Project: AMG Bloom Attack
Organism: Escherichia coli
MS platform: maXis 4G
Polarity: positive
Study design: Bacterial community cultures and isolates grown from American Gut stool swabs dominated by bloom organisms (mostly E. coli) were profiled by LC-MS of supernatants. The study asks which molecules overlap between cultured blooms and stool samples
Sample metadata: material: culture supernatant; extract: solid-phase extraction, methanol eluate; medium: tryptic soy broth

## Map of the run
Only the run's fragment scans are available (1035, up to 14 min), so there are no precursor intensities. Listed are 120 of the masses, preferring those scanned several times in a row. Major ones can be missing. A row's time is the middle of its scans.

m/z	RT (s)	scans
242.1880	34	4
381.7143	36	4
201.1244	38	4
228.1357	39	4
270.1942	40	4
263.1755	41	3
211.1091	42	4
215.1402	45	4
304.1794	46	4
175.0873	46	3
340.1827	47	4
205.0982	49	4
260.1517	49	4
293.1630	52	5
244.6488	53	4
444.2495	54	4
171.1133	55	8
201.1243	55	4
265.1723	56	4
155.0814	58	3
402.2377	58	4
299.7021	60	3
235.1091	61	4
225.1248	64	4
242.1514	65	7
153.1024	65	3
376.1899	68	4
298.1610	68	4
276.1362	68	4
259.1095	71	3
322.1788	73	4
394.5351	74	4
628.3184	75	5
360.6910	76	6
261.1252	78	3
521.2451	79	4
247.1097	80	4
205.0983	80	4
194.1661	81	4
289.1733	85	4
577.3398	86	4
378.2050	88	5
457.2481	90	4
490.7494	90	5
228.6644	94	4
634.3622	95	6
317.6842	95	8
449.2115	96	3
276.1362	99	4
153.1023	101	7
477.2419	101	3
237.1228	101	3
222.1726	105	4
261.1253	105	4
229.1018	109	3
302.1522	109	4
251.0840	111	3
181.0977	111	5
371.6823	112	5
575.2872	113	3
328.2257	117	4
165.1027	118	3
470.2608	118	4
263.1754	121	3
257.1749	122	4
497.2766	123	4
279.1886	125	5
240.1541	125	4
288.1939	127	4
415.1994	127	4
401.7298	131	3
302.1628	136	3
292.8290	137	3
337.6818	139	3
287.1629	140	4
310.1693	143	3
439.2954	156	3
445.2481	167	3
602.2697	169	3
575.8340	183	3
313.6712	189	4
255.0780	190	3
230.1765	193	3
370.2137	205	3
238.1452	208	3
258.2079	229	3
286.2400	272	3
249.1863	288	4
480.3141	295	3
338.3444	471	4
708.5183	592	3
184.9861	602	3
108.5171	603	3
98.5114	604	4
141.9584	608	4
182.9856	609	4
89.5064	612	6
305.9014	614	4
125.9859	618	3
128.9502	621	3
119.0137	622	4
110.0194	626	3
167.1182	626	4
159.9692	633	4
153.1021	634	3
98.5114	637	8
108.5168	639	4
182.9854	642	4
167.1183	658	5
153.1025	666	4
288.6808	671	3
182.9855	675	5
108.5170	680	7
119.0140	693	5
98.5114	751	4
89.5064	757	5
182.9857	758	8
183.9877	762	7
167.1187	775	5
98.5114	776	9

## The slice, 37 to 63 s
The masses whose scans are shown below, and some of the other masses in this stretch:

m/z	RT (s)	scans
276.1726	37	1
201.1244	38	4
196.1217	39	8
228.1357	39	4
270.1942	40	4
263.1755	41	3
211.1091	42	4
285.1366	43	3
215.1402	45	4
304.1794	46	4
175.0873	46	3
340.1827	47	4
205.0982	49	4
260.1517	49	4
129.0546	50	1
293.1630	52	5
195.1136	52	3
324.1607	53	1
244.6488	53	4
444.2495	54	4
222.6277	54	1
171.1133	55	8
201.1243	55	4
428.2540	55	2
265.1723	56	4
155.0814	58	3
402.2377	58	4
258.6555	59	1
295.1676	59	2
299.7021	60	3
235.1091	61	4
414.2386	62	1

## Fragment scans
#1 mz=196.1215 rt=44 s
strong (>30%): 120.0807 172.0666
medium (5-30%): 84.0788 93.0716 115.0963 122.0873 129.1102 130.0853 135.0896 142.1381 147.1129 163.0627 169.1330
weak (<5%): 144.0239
By mass alone: 120.0807 C8H10N+. Commonly read as 120.0807 (phenylalanine immonium), though other structures fit.

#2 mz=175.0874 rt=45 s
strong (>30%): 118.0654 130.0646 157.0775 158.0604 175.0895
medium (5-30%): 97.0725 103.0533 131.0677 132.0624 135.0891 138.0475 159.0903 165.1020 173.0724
C10H11N2O+; most likely C10H10N2O as [M+H]+. No structure assigned. This scan alone may not settle the call.
Assigned peaks:
- m/z 103.0533 C8H7+ (C2H4N2O lost)
- m/z 118.0654 C8H8N+ (C2H3NO lost)
- m/z 130.0646 C9H8N+ (CH3NO lost)
- m/z 158.0604 C10H8NO+ (NH3 lost)
Chance of each structure for C10H10N2O [M+H]+:
- 2-amino-1-(1H-indol-3-yl)ethanone, NCC(=O)c1c[nH]c2ccccc12, p=31%
- something else, p=69%

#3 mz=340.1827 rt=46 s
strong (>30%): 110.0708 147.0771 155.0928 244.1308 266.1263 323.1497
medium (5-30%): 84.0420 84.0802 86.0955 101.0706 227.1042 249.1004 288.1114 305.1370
C14H27N3NaO5+; most likely C14H27N3O5 as [M+Na]+. No structure assigned. Another ion of the same compound would help confirm this.
Assigned peaks:
- m/z 84.0420 C2H7NNaO+
- m/z 84.0802 C5H10N+
- m/z 86.0955 C5H12N+
- m/z 101.0706 C4H9N2O+
- m/z 110.0708 C5H8N3+

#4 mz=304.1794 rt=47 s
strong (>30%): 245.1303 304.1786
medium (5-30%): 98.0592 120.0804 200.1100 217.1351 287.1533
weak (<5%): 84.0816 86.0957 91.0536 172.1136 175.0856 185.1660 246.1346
[M+H]+ of C15H21N5O2; probably N=C(N)NCCCC1NC(=O)C(Cc2ccccc2)NC1=O or a near isomer.
Assigned peaks:
- m/z 84.0816 C5H10N+
- m/z 86.0957 C5H12N+
- m/z 91.0536 C7H7+
- m/z 98.0592 C5H8NO+
- m/z 120.0804 C8H10N+ (C7H12N4O2 lost)
- m/z 175.0856 C10H11N2O+ (C5H11N3O lost)
- m/z 217.1351 C13H17N2O+ (C2H5N3O lost)
- m/z 245.1303 C14H17N2O2+ (CH5N3 lost)
- m/z 304.1786 C15H22N5O2+ precursor

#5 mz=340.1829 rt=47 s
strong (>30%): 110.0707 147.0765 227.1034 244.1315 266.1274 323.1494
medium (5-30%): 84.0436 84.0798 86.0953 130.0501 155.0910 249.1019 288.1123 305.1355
Best ion formula, uncertain: C14H27N3NaO5+. Another ion of the same compound would help confirm this.
Assigned peaks:
- m/z 84.0436 C4H6NO+
- m/z 84.0798 C5H10N+
- m/z 86.0953 C5H12N+
- m/z 110.0707 C5H8N3+
- m/z 130.0501 C5H8NO3+

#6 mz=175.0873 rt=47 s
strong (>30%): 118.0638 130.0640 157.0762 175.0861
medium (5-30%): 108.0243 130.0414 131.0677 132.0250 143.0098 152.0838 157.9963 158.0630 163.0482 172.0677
C10H11N2O+; most likely C10H10N2O as [M+H]+. No structure assigned. This scan alone may not settle the call.
Assigned peaks:
- m/z 118.0638 C8H8N+ (C2H3NO lost)
- m/z 130.0640 C9H8N+ (CH3NO lost)
- m/z 157.0762 C10H9N2+ (H2O lost)
- m/z 175.0861 C10H11N2O+ precursor
Chance of each structure for C10H10N2O [M+H]+:
- 2-amino-1-(1H-indol-3-yl)ethanone, NCC(=O)c1c[nH]c2ccccc12, p=31%
- something else, p=69%

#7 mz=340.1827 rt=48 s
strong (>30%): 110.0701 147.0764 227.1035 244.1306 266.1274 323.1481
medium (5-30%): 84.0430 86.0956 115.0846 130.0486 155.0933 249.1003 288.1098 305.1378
Best ion formula, uncertain: C14H27N3NaO5+. Another ion of the same compound would help confirm this.
Assigned peaks:
- m/z 86.0956 C5H12N+
- m/z 115.0846 C5H11N2O+

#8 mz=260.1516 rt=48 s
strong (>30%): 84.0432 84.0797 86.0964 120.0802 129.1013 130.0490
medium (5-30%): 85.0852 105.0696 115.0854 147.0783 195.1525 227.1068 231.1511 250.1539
Best ion formula, uncertain: C12H22NO5+. The call may need more than this one scan.
Assigned peaks:
- m/z 84.0432 C4H6NO+ (C8H16O4 lost)
- m/z 84.0797 C5H10N+ (C7H12O5 lost)
- m/z 86.0964 C5H12N+ (C7H10O5 lost)
- m/z 105.0696 C8H9+
- m/z 120.0802 C8H10N+
- m/z 130.0490 C5H8NO3+ (C7H14O2 lost)

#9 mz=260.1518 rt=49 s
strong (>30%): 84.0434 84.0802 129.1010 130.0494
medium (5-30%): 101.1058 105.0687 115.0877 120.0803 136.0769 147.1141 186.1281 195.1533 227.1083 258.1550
Tentatively 1,N6-Hydroxy-epoxyoctenal-adenine, CCCCCC(O)c1cnc2c3[nH]cnc3ncn12 or a related isomer (C13H17N5O, [M+H]+). The call may need more than this one scan.
Assigned peaks:
- m/z 84.0434 C4H6NO+ (C9H12N4 lost)
- m/z 84.0802 C5H10N+ (C8H8N4O lost)
- m/z 101.1058 C5H13N2+ (C8H5N3O lost)
- m/z 105.0687 C8H9+ (C5H9N5O lost)
- m/z 115.0877 C5H11N2O+ (C8H7N3 lost)
- m/z 120.0803 C8H10N+ (C5H8N4O lost)
- m/z 129.1010 C6H13N2O+ (C7H5N3 lost)
- m/z 136.0769 C8H10NO+ (C5H8N4 lost)
Chance of each structure for C13H17N5O [M+H]+:
- 1,N6-Hydroxy-epoxyoctenal-adenine, CCCCCC(O)c1cnc2c3[nH]cnc3ncn12, p=44%
- something else, p=56%

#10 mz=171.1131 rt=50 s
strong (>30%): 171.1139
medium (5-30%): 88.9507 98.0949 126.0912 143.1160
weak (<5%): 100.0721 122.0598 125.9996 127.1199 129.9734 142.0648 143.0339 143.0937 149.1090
C8H15N2O2+; most likely C8H14N2O2 as [M+H]+. No structure assigned.
Assigned peaks:
- m/z 98.0949 C6H12N+ (C2H3NO2 lost)
- m/z 122.0598 C7H8NO+
- m/z 126.0912 C7H12NO+ (CH3NO lost)
- m/z 143.1160 C7H15N2O+ (CO lost)
- m/z 171.1139 C8H15N2O2+ precursor
Chance of each structure for C8H14N2O2 [M+H]+:
- 2-methyl-5-propan-2-yl-2,5-dihydropyrazine-3,6-diol, CC1N=C(O)C(C(C)C)N=C1O, p=31%
- Levetiracetam, CCC(C(N)=O)N1CCCC1=O, p=13%
- 6-ethyl-1-methyl-1,4-diazepane-2,3-dione, CCC1CNC(=O)C(=O)N(C)C1, p=4%
- something else, p=52%

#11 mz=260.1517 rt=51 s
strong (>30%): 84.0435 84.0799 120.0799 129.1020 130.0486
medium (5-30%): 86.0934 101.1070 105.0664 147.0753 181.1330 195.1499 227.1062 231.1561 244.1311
Tentatively 1,N6-Hydroxy-epoxyoctenal-adenine, CCCCCC(O)c1cnc2c3[nH]cnc3ncn12 or a related isomer (C13H17N5O, [M+H]+). The call may need more than this one scan.
Assigned peaks:
- m/z 84.0435 C4H6NO+ (C9H12N4 lost)
- m/z 84.0799 C5H10N+ (C8H8N4O lost)
- m/z 101.1070 C5H13N2+ (C8H5N3O lost)
- m/z 120.0799 C8H10N+ (C5H8N4O lost)
- m/z 129.1020 C6H13N2O+ (C7H5N3 lost)
Chance of each structure for C13H17N5O [M+H]+:
- 1,N6-Hydroxy-epoxyoctenal-adenine, CCCCCC(O)c1cnc2c3[nH]cnc3ncn12, p=44%
- something else, p=56%

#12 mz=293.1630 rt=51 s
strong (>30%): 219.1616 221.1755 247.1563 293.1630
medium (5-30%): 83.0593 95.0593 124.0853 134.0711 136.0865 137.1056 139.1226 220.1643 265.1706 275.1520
Composition C14H21N4O3+; not identified further.
Assigned peaks:
- m/z 83.0593 C4H7N2+
- m/z 95.0593 C5H7N2+ (C9H14N2O3 lost)
- m/z 124.0853 C6H10N3+ (C8H11NO3 lost)
- m/z 134.0711 C7H8N3+ (C7H13NO3 lost)
- m/z 136.0865 C7H10N3+ (C7H11NO3 lost)
- m/z 137.1056 C8H13N2+ (C6H8N2O3 lost)
- m/z 139.1226 C8H15N2+ (C6H6N2O3 lost)
- m/z 221.1755 C12H21N4+ (C2O3 lost)
- m/z 247.1563 C13H19N4O+ (CH2O2 lost)
- m/z 275.1520 C14H19N4O2+ (H2O lost)
- m/z 293.1630 C14H21N4O3+ precursor
Chance of each structure for C14H20N4O3 [M+H]+:
- CC(C)CC1NC=CN(C(Cc2cnc[nH]2)C(=O)O)C1=O (in silico), p=10%
- something else, p=90%

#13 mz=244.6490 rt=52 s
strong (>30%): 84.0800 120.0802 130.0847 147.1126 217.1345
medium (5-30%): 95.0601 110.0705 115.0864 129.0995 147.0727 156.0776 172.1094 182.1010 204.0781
No annotation.

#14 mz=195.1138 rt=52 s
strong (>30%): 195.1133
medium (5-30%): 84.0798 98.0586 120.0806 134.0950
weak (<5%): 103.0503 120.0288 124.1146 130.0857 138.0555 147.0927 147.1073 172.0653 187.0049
Best ion formula, uncertain: C10H15N2O2+.
Assigned peaks:
- m/z 84.0798 C5H10N+ (C5H5NO2 lost)
- m/z 98.0586 C5H8NO+ (C5H7NO lost)
- m/z 103.0503 C3H7N2O2+ (C7H8 lost)
- m/z 120.0806 C8H10N+ (C2H5NO2 lost)
- m/z 130.0857 C6H12NO2+ (C4H3N lost)
- m/z 134.0950 C9H12N+ (CH3NO2 lost)
- m/z 138.0555 C7H8NO2+ (C3H7N lost)
- m/z 147.0927 C9H11N2+ (CH4O2 lost)
- m/z 195.1133 C10H15N2O2+ precursor

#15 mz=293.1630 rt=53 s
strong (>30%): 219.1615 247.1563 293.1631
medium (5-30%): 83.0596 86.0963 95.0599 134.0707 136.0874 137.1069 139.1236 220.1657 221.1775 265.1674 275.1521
Composition C14H21N4O3+; not identified further.
Assigned peaks:
- m/z 83.0596 C4H7N2+
- m/z 86.0963 C5H12N+
- m/z 95.0599 C5H7N2+ (C9H14N2O3 lost)
- m/z 134.0707 C7H8N3+ (C7H13NO3 lost)
- m/z 136.0874 C7H10N3+ (C7H11NO3 lost)
- m/z 137.1069 C8H13N2+ (C6H8N2O3 lost)
- m/z 139.1236 C8H15N2+ (C6H6N2O3 lost)
- m/z 221.1775 C12H21N4+ (C2O3 lost)
- m/z 247.1563 C13H19N4O+ (CH2O2 lost)
- m/z 265.1674 C13H21N4O2+ (CO lost)
- m/z 275.1521 C14H19N4O2+ (H2O lost)
- m/z 293.1631 C14H21N4O3+ precursor
Chance of each structure for C14H20N4O3 [M+H]+:
- CC(C)CC1NC=CN(C(Cc2cnc[nH]2)C(=O)O)C1=O (in silico), p=10%
- something else, p=90%

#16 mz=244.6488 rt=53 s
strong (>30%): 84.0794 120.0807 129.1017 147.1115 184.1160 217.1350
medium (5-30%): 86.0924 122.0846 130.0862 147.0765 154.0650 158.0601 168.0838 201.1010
No confident match or formula.

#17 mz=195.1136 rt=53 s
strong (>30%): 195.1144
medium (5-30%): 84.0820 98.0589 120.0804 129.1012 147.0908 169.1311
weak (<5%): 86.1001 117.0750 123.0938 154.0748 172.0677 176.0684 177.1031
Best ion formula, uncertain: C10H15N2O2+.
Assigned peaks:
- m/z 84.0820 C5H10N+ (C5H5NO2 lost)
- m/z 98.0589 C5H8NO+ (C5H7NO lost)
- m/z 120.0804 C8H10N+ (C2H5NO2 lost)
- m/z 129.1012 C6H13N2O+ (C4H2O lost)
- m/z 147.0908 C9H11N2+ (CH4O2 lost)
- m/z 177.1031 C10H13N2O+ (H2O lost)
- m/z 195.1144 C10H15N2O2+ precursor

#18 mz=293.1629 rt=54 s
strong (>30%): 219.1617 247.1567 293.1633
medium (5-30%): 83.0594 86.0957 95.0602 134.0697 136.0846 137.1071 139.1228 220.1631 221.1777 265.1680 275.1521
Composition C14H21N4O3+; not identified further.
Assigned peaks:
- m/z 83.0594 C4H7N2+
- m/z 86.0957 C5H12N+
- m/z 95.0602 C5H7N2+ (C9H14N2O3 lost)
- m/z 134.0697 C7H8N3+ (C7H13NO3 lost)
- m/z 137.1071 C8H13N2+ (C6H8N2O3 lost)
- m/z 139.1228 C8H15N2+ (C6H6N2O3 lost)
- m/z 221.1777 C12H21N4+ (C2O3 lost)
- m/z 247.1567 C13H19N4O+ (CH2O2 lost)
- m/z 265.1680 C13H21N4O2+ (CO lost)
- m/z 275.1521 C14H19N4O2+ (H2O lost)
- m/z 293.1633 C14H21N4O3+ precursor
Chance of each structure for C14H20N4O3 [M+H]+:
- CC(C)CC1NC=CN(C(Cc2cnc[nH]2)C(=O)O)C1=O (in silico), p=10%
- something else, p=90%

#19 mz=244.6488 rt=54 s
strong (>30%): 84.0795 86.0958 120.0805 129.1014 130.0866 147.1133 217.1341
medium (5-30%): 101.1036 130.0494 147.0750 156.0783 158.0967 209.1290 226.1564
No annotation.

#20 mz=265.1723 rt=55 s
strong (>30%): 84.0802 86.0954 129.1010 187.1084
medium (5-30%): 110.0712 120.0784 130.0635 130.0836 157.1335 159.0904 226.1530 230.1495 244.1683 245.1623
By mass alone: 86.0954 C5H12N+, 84.0802 C5H10N+. Commonly read as 86.0954 (leucine or isoleucine immonium), 84.0802 (lysine or pipecolate immonium), though other structures fit.

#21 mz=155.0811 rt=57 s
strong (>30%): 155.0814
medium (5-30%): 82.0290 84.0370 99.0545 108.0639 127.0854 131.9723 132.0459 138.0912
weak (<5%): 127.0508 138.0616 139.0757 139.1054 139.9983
Best ion formula, uncertain: C7H11N2O2+.

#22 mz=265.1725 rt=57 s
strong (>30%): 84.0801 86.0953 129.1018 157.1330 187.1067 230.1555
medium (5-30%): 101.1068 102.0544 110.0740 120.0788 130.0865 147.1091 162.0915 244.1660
By mass alone: 102.0544 C4H8NO2+, 101.1068 C5H13N2+, 86.0953 C5H12N+, 84.0801 C5H10N+. Commonly read as 86.0953 (leucine or isoleucine immonium), 84.0801 (lysine or pipecolate immonium), though other structures fit.

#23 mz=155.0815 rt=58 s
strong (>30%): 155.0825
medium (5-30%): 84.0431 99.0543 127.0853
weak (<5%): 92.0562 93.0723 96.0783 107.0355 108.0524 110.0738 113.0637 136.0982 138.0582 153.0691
Best ion formula, uncertain: C7H11N2O2+.
Assigned peaks:
- m/z 84.0431 C4H6NO+ (C3H5NO lost)
- m/z 99.0543 C4H7N2O+ (C3H4O lost)
- m/z 127.0853 C6H11N2O+ (CO lost)
- m/z 155.0825 C7H11N2O2+ precursor

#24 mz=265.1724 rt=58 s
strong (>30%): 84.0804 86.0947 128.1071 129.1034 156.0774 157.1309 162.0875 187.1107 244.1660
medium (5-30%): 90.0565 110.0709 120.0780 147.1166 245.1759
By mass alone: 147.1166 C11H15+, 129.1034 C6H13N2O+, 86.0947 C5H12N+, 84.0804 C5H10N+. Commonly read as 86.0947 (leucine or isoleucine immonium), 84.0804 (lysine or pipecolate immonium), though other structures fit.

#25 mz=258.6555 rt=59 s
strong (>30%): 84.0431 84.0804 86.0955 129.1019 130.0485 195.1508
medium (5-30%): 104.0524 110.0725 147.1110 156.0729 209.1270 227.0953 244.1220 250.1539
No annotation.

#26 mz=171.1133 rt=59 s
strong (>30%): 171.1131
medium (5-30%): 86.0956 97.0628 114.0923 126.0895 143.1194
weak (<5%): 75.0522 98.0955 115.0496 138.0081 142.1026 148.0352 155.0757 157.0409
C8H15N2O2+; most likely C8H14N2O2 as [M+H]+. No structure assigned. This scan alone may not settle the call.
Assigned peaks:
- m/z 86.0956 C5H12N+ (C3H3NO2 lost)
- m/z 98.0955 C6H12N+ (C2H3NO2 lost)
- m/z 114.0923 C6H12NO+ (C2H3NO lost)
- m/z 115.0496 C4H7N2O2+ (C4H8 lost)
- m/z 126.0895 C7H12NO+ (CH3NO lost)
- m/z 171.1131 C8H15N2O2+ precursor
Chance of each structure for C8H14N2O2 [M+H]+:
- CCC(C)C1NC(=O)CNC1=O, p=11%
- 3-(2-methylpropyl)piperazine-2,5-dione, CC(C)CC1NC(=O)CNC1=O, p=10%
- 3,3-diethylpiperazine-2,5-dione, CCC1(CC)NC(=O)CNC1=O, p=10%
- 5,5-diethyl-1,3-diazinane-4,6-dione, CCC1(CC)C(=O)NCNC1=O, p=4%
- something else, p=65%

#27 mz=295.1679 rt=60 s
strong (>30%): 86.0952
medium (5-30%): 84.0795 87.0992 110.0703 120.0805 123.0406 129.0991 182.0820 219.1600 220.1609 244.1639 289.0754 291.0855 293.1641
[M+H]+ of C15H22N2O4; probably H-Leu-Tyr-OH, CC(C)CC(N)C(=O)NC(Cc1ccc(O)cc1)C(=O)O or a near isomer. This scan alone may not settle the call.
Assigned peaks:
- m/z 84.0795 C5H10N+
- m/z 86.0952 C5H12N+
- m/z 120.0805 C8H10N+ (C7H13NO4 lost)
- m/z 123.0406 C2H7N2O4+ (C13H16 lost)
- m/z 182.0820 C9H12NO3+ (C6H11NO lost)
Chance of each structure for C15H22N2O4 [M+H]+:
- H-Leu-Tyr-OH, CC(C)CC(N)C(=O)NC(Cc1ccc(O)cc1)C(=O)O, p=25%
- Ile-Tyr, CCC(C)C(N)C(=O)NC(Cc1ccc(O)cc1)C(=O)O, p=8%
- something else, p=67%

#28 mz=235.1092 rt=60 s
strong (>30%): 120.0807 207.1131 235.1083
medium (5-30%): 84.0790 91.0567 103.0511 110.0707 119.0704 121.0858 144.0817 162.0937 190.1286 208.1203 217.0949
C12H15N2O3+; most likely C12H14N2O3 as [M+H]+. No structure assigned.
Assigned peaks:
- m/z 84.0790 C5H10N+ (C7H5NO3 lost)
- m/z 103.0511 C3H7N2O2+ (C9H8O lost)
- m/z 119.0704 C5H11O3+ (C7H4N2 lost)
- m/z 120.0807 C8H10N+ (C4H5NO3 lost)
- m/z 144.0817 C10H10N+ (C2H5NO3 lost)
- m/z 207.1131 C11H15N2O2+ (CO lost)
- m/z 217.0949 C12H13N2O2+ (H2O lost)
- m/z 235.1083 C12H15N2O3+ precursor
Chance of each structure for C12H14N2O3 [M+H]+:
- 3-acetamido-2-oxo-4-phenylbutanamide, CC(=O)NC(Cc1ccccc1)C(=O)C(N)=O, p=9%
- CYCLO(-PHE-SER), O=C1NC(Cc2ccccc2)C(=O)NC1CO, p=9%
- something else, p=82%

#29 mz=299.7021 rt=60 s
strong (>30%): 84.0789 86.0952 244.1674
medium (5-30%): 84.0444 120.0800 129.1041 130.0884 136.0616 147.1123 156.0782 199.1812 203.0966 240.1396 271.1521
By mass alone: 86.0952 C5H12N+, 84.0789 C5H10N+, 84.0444 C4H6NO+. Commonly read as 86.0952 (leucine or isoleucine immonium), 84.0789 (lysine or pipecolate immonium), though other structures fit.

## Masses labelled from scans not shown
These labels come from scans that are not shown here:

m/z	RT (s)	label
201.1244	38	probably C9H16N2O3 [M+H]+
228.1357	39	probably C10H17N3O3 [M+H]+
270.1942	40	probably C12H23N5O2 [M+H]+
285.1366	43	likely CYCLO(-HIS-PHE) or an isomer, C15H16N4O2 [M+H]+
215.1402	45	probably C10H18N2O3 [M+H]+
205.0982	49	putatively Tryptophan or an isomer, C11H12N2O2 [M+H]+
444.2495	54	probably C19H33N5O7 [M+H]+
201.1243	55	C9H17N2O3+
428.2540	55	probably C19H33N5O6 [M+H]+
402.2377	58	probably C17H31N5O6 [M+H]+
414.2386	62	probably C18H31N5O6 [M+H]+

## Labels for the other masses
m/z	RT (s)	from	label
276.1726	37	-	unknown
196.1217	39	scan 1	unknown
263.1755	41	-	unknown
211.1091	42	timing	probably [M+H-NH3]+ of the molecule that gives 228.1357 (C10H17N3O3)
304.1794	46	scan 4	likely N=C(N)NCCCC1NC(=O)C(Cc2ccccc2)NC1=O or an isomer, C15H21N5O2 [M+H]+
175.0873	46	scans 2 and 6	probably C10H10N2O [M+H]+
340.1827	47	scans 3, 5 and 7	probably C14H27N3O5 [M+Na]+
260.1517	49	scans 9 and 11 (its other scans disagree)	tentatively 1,N6-Hydroxy-epoxyoctenal-adenine or an isomer, C13H17N5O [M+H]+
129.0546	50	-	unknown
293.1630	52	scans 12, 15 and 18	C14H21N4O3+
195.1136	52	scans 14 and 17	tentatively C10H15N2O2+
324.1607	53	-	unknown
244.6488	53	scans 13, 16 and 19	unknown
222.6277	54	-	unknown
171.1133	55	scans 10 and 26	probably C8H14N2O2 [M+H]+
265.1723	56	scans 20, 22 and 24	unknown
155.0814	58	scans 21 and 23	tentatively C7H11N2O2+
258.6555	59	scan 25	unknown
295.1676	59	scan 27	likely H-Leu-Tyr-OH or an isomer, C15H22N2O4 [M+H]+
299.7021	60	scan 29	unknown
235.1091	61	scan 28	probably C12H14N2O3 [M+H]+

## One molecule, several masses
- At 39 s, 2 masses probably come from one molecule, C10H17N3O3: 228.1357 [M+H]+ and 211.1091 [M+H-NH3]+.